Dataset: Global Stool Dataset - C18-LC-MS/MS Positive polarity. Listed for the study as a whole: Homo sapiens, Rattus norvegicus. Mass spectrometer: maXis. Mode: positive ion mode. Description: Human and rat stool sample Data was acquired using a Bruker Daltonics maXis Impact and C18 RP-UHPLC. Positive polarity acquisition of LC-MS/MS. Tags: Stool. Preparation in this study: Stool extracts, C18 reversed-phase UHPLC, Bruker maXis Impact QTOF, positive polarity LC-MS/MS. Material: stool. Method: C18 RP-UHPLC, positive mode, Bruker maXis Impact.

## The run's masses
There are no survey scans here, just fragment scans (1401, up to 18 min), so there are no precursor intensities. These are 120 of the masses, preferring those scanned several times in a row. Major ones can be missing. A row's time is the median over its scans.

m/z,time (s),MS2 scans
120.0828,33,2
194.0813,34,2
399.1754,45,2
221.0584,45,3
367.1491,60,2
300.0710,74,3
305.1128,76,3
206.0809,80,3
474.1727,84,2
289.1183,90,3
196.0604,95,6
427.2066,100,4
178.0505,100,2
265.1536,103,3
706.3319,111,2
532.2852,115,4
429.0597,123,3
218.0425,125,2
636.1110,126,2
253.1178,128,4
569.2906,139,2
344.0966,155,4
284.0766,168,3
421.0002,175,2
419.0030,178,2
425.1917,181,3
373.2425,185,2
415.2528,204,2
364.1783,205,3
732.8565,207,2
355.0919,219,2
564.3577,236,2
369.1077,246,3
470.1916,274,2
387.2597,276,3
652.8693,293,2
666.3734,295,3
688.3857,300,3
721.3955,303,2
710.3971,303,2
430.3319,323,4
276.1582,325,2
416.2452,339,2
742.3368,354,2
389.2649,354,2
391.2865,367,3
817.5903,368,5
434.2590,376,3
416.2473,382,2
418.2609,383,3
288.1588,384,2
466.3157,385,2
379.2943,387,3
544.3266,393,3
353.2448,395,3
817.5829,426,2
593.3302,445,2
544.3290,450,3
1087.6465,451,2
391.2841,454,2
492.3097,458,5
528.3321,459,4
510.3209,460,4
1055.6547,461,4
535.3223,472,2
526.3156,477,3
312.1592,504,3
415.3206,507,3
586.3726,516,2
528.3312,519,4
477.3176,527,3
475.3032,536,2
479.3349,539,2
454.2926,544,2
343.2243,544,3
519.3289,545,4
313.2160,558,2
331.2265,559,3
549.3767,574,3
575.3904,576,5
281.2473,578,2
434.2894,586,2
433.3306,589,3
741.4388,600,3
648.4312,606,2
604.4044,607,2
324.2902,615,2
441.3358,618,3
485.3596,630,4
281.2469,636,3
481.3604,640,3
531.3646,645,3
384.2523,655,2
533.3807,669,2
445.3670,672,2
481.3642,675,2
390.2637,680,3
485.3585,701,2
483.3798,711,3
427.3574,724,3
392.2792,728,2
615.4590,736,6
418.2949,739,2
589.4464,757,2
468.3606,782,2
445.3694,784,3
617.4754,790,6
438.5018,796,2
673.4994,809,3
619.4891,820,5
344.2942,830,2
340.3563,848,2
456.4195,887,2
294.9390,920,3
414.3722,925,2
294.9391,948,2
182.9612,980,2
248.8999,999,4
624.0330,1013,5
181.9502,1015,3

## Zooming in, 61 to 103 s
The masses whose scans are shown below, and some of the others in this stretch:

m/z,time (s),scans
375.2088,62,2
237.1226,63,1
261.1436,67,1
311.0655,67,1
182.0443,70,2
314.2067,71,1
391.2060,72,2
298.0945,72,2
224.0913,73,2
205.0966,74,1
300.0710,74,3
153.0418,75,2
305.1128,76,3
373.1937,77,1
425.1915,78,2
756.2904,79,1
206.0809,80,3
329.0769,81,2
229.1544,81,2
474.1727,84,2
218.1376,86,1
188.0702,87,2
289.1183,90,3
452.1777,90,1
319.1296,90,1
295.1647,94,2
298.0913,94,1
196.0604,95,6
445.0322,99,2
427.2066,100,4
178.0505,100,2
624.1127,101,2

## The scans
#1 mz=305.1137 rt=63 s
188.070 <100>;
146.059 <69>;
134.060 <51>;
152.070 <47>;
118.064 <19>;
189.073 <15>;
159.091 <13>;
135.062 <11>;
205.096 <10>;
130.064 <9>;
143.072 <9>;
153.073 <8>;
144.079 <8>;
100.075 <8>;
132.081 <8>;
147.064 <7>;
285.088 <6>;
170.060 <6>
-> Tentatively 2-(3-carboxypropanoylamino)-3-indol-3-ylpropanoic acid, O=C(O)CCC(=O)NC(Cc1c[nH]c2ccccc12)C(=O)O (C15H16N2O5, [M+H]+). (p = 0.55).
Candidates for C15H16N2O5 [M+H]+, with the chance of each:
2-(3-carboxypropanoylamino)-3-indol-3-ylpropanoic acid, O=C(O)CCC(=O)NC(Cc1c[nH]c2ccccc12)C(=O)O, p=0.55
CC(=O)OCC(=O)NC(Cc1c[nH]c2ccccc12)C(=O)O, p=0.05
none of these, p=0.40

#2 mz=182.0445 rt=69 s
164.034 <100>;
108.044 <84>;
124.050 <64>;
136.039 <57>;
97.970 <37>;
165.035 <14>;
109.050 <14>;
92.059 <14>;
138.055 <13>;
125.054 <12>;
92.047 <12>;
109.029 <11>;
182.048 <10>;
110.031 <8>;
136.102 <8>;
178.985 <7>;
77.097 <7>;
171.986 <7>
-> Likely formula C8H7NO4 ([M+H]+, ion C8H8NO4+). (p = 0.81)

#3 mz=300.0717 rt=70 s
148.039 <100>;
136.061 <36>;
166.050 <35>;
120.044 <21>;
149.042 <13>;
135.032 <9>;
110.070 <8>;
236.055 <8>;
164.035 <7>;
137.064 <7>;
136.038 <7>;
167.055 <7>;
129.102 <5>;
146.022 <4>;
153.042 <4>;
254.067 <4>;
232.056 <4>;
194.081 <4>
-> Likely formula C12H13NO8 ([M+H]+, ion C12H14NO8+). (p = 0.85)

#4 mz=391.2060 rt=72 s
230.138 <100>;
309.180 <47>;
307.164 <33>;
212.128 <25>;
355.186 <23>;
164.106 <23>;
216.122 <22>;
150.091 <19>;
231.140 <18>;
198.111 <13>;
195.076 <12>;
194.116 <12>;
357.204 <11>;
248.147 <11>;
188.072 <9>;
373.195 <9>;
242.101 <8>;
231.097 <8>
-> Likely formula C17H30N2O8 ([M+H]+, ion C17H31N2O8+). (p = 0.92). Likely class: Carboxylic acids and derivatives.
Candidates for C17H30N2O8 [M+H]+, with the chance of each:
CC(C)CC(NCC(=O)C(O)C(O)C(O)CO)C(=O)N1CCCC1C(=O)O (in silico), p=0.12
CCC(C)C(NCC(=O)C(O)C(O)C(O)CO)C(=O)N1CCCC1C(=O)O (in silico), p=0.04
none of these, p=0.84

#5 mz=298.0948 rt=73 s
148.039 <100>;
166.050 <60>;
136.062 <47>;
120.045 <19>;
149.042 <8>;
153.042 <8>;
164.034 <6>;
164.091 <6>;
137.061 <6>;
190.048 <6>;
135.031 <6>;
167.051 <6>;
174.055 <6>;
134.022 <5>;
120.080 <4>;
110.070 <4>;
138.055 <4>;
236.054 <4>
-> Ion formula probably C13H16NO7+. A better scan would help confirm this. (p = 0.54)

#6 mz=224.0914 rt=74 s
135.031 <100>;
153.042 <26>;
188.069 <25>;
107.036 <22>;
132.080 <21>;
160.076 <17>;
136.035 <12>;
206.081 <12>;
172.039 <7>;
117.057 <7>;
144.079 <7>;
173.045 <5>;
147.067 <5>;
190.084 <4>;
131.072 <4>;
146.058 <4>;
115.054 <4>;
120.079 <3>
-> Likely formula C11H13NO4 ([M+H]+, ion C11H14NO4+). (p = 0.93)

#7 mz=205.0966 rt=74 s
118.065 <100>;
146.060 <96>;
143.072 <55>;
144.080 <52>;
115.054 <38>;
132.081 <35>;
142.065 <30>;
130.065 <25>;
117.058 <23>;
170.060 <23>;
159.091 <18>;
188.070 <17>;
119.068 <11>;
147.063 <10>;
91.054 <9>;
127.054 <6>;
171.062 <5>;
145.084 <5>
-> Level 2: Tryptophan | C11H12N2O2 | [M+H]+ | NC(Cc1c[nH]c2ccccc12)C(=O)O

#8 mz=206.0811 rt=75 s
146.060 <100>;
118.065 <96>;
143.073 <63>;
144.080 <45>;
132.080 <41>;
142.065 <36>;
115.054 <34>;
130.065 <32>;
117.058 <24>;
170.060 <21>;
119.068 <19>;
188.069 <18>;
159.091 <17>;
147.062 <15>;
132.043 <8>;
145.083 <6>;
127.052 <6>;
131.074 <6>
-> Level 3: C11H11NO3 | [M+H]+ | Indolelactic acid or isomer | O=C(O)C(O)Cc1c[nH]c2ccccc12

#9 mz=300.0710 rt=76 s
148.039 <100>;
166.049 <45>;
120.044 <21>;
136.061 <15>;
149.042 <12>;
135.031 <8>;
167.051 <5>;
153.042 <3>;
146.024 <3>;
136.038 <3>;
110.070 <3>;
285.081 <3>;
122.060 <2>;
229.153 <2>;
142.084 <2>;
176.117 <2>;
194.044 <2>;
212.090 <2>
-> Likely formula C12H13NO8 ([M+H]+, ion C12H14NO8+). (p = 0.91)

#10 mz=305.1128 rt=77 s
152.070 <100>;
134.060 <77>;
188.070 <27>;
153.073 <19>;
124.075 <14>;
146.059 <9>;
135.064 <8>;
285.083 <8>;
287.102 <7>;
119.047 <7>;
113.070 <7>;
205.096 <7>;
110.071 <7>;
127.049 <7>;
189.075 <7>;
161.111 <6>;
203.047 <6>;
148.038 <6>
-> Ion formula probably C15H17N2O5+. (p = 0.69)

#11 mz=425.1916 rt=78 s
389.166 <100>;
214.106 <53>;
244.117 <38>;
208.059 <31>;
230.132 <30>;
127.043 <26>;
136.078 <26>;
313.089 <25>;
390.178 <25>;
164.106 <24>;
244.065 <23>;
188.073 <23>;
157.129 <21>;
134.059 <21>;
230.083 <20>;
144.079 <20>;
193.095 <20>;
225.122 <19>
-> Likely formula C20H28N2O8 ([M+H]+, ion C20H29N2O8+). (p = 0.90). Likely class: Carboxylic acids and derivatives. A better scan would help confirm this.
Candidates for C20H28N2O8 [M+H]+, with the chance of each:
O=C(O)C(Cc1ccccc1)NC(=O)C1CCCN1CC(=O)C(O)C(O)C(O)CO (in silico), p=0.14
O=C(O)C(Cc1ccccc1)NC(=O)C1CCCN1CC1(O)OC(CO)C(O)C1O (in silico), p=0.05
none of these, p=0.81

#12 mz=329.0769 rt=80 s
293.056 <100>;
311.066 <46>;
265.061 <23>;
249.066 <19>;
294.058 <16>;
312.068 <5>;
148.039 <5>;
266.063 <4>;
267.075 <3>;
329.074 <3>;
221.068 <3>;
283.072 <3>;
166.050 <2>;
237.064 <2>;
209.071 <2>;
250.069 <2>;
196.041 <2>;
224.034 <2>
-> Likely formula C16H12N2O6 ([M+H]+, ion C16H13N2O6+). (p = 0.98).
Candidates for C16H12N2O6 [M+H]+, with the chance of each:
Actinocin, Cc1c2oc3c(C)ccc(C(=O)O)c3nc-2c(C(=O)O)c(N)c1=O, p=0.11
none of these, p=0.89

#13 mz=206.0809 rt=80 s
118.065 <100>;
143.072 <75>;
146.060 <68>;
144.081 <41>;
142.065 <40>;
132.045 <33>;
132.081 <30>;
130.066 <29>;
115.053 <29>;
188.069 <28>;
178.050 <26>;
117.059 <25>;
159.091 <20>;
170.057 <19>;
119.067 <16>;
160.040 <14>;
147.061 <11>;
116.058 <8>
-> Tentative: Indolelactic acid (C11H11NO3, [M+H]+), O=C(O)C(O)Cc1c[nH]c2ccccc12, or a close isomer.

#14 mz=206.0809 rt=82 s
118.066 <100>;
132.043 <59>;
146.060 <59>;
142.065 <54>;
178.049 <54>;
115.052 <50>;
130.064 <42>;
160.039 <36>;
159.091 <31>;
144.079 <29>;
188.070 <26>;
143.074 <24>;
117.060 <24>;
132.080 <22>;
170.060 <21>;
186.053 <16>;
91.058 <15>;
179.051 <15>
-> Tentatively Indolelactic acid, O=C(O)C(O)Cc1c[nH]c2ccccc12 (C11H11NO3, [M+H]+). (p = 0.56).
Candidates for C11H11NO3 [M+H]+, with the chance of each:
Indolelactic acid, O=C(O)C(O)Cc1c[nH]c2ccccc12, p=0.56
none of these, p=0.44

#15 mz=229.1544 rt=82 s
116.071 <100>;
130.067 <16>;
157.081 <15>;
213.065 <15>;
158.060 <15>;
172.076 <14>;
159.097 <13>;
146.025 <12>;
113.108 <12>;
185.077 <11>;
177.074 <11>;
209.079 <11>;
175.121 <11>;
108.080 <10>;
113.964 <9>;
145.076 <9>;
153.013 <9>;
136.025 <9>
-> Ion formula probably C11H21N2O3+. A better scan would help confirm this.

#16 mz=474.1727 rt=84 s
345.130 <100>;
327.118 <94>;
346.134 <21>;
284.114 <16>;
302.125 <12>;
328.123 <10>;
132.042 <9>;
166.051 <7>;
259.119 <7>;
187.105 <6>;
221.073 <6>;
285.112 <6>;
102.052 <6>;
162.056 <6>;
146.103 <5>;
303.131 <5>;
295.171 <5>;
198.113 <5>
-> Likely Folinic acid, Nc1nc(=O)c2c([nH]1)NCC(CNc1ccc(C(=O)NC(CCC(=O)O)C(=O)O)cc1)N2C=O (C20H23N7O7, [M+H]+). (p = 0.71). Likely class: Carboxylic acids and derivatives.
Candidates for C20H23N7O7 [M+H]+, with the chance of each:
Folinic acid, Nc1nc(=O)c2c([nH]1)NCC(CNc1ccc(C(=O)NC(CCC(=O)O)C(=O)O)cc1)N2C=O, p=0.71
CN1C(=O)c2nc(N)nc(=O)n2CC1CNc1ccc(C(=O)NC(CCC(=O)O)C(=O)O)cc1, p=0.05
10-Formyltetrahydrofolate, Nc1nc2c(c(=O)[nH]1)NC(CN(C=O)c1ccc(C(=O)NC(CCC(=O)O)C(=O)O)cc1)CN2, p=0.03
none of these, p=0.21

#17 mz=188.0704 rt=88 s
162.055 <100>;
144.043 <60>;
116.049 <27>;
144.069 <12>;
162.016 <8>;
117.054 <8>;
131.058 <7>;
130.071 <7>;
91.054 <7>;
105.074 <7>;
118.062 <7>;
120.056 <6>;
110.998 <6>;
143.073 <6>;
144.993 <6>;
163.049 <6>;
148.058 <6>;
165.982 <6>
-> Composition C11H10NO2+; not identified further. (p = 0.98)

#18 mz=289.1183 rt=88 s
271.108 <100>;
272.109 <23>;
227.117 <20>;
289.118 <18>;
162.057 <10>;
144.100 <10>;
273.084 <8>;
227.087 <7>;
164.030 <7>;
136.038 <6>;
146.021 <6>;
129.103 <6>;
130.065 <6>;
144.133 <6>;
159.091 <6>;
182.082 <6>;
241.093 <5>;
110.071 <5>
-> Likely formula C15H16N2O4 ([M+H]+, ion C15H17N2O4+). (p = 0.93)

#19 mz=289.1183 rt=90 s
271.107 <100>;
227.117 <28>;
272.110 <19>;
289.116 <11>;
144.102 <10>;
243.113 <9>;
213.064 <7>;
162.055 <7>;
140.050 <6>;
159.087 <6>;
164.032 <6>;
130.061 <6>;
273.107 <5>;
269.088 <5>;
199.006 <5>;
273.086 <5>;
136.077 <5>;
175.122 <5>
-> Likely formula C15H16N2O4 ([M+H]+, ion C15H17N2O4+). (p = 0.92).
Candidates for C15H16N2O4 [M+H]+, with the chance of each:
Cc1[nH]c2c(=O)n(C)cc(C#CC(C)(C)O)c2c1C(=O)O, p=0.09
CC1=NC(C)=C(C(=O)O)C(c2cccc(N)c2)C1C(=O)O, p=0.05
CC1=NC(=Cc2[nH]c(C)c(C(=O)O)c2C)C(C)=C1C(=O)O, p=0.04
none of these, p=0.82

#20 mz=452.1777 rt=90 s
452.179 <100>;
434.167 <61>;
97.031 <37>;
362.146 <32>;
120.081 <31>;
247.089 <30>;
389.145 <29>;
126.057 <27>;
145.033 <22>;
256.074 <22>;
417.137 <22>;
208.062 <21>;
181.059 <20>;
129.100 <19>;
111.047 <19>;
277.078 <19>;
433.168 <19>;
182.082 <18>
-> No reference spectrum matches. Formula candidates: C25H24F2N3O3+ 0.22. Precursor loses H2O to 434.167. Low-mass fragments fit 120.081 C8H10N+.

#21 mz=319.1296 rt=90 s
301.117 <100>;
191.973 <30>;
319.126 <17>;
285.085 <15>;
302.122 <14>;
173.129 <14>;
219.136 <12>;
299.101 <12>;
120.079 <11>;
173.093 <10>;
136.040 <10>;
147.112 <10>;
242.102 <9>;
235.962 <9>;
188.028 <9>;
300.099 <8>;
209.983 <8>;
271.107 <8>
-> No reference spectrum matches. No confident formula. Precursor loses H2O to 301.117.

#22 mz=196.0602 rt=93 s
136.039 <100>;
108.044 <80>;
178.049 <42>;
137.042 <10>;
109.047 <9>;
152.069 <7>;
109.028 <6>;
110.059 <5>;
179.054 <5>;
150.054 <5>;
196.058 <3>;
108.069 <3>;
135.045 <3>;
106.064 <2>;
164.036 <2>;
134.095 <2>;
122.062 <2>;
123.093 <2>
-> C9H9NO4, [M+H]+: N-Acetyl Mesalazine or an isomer (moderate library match). CC(=O)Nc1ccc(O)c(C(=O)O)c1

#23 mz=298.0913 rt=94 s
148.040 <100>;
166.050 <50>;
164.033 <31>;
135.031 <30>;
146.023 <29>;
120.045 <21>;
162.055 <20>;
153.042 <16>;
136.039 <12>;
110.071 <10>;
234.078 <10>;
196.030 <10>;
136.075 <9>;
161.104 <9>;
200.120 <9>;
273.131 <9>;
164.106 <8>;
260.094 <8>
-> Ion formula probably C13H16NO7+. (p = 0.71)

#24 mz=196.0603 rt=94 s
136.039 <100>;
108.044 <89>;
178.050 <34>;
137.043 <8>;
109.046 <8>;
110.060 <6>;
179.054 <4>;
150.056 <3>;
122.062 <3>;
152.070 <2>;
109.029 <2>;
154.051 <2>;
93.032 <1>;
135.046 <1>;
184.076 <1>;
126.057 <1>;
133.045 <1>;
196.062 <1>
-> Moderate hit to N-Acetyl Mesalazine, CC(=O)Nc1ccc(O)c(C(=O)O)c1; C9H9NO4 as [M+H]+. The formula is firmer than the structure.

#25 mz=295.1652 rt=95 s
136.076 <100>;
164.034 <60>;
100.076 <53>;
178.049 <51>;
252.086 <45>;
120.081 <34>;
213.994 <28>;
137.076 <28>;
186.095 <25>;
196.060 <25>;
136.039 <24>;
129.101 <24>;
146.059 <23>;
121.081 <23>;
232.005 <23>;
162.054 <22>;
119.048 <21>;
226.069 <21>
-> Ion formula probably C15H23N2O4+. (p = 0.53)

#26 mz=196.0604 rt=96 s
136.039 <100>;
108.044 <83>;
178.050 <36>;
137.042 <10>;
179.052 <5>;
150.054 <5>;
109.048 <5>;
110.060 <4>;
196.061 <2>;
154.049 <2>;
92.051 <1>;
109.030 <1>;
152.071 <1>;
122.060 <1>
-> Formula C9H9NO4, ion [M+H]+. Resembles N-Acetyl Mesalazine (CC(=O)Nc1ccc(O)c(C(=O)O)c1) but not peak for peak; possibly an isomer. Belongs to Benzene and substituted derivatives.

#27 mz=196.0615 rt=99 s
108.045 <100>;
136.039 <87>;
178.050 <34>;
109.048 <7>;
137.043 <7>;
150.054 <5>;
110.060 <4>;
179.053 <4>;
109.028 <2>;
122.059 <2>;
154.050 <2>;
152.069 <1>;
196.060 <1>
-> Formula C9H9NO4, ion [M+H]+. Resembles N-Acetyl Mesalazine (CC(=O)Nc1ccc(O)c(C(=O)O)c1) but not peak for peak; possibly an isomer.

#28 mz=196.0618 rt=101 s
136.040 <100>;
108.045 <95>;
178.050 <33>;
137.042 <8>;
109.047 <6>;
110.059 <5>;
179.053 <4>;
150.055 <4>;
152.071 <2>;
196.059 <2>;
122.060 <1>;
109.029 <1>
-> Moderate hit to N-Acetyl Mesalazine, CC(=O)Nc1ccc(O)c(C(=O)O)c1; C9H9NO4 as [M+H]+. The formula is firmer than the structure.

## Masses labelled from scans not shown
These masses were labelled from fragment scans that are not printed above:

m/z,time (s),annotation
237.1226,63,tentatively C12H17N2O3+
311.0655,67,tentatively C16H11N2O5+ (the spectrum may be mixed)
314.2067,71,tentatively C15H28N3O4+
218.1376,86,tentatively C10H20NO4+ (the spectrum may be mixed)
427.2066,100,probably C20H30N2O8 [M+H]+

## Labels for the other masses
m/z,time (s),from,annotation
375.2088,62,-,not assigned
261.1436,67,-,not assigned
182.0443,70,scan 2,probably C8H7NO4 [M+H]+
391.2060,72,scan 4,probably C17H30N2O8 [M+H]+
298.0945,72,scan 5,tentatively C13H16NO7+
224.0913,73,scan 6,probably C11H13NO4 [M+H]+
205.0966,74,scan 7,"putatively Tryptophan, C11H12N2O2 [M+H]+"
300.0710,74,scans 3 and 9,probably C12H13NO8 [M+H]+
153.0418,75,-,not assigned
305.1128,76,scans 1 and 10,"tentatively 2-(3-carboxypropanoylamino)-3-indol-3-ylpropanoic acid, C15H16N2O5 [M+H]+"
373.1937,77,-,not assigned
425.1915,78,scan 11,probably C20H28N2O8 [M+H]+
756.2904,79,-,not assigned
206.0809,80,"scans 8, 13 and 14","tentatively Indolelactic acid or an isomer, C11H11NO3 [M+H]+"
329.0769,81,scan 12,probably C16H12N2O6 [M+H]+
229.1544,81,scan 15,tentatively C11H21N2O3+
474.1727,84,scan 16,"likely Folinic acid, C20H23N7O7 [M+H]+"
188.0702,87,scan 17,C11H10NO2+
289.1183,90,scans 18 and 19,probably C15H16N2O4 [M+H]+
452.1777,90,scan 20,not assigned
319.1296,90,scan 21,not assigned
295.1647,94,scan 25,tentatively C15H23N2O4+
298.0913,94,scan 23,tentatively C13H16NO7+
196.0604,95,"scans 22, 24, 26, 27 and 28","tentatively N-Acetyl Mesalazine or an isomer, C9H9NO4 [M+H]+"
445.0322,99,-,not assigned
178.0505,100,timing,probably [M+H-H2O]+ of the molecule that gives 196.0604 (tentatively N-Acetyl Mesalazine or an isomer)
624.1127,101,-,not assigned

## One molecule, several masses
- At 95 s, 2 masses probably come from one molecule, tentatively N-Acetyl Mesalazine or an isomer (C9H9NO4): 196.0604 [M+H]+ and 178.0505 [M+H-H2O]+.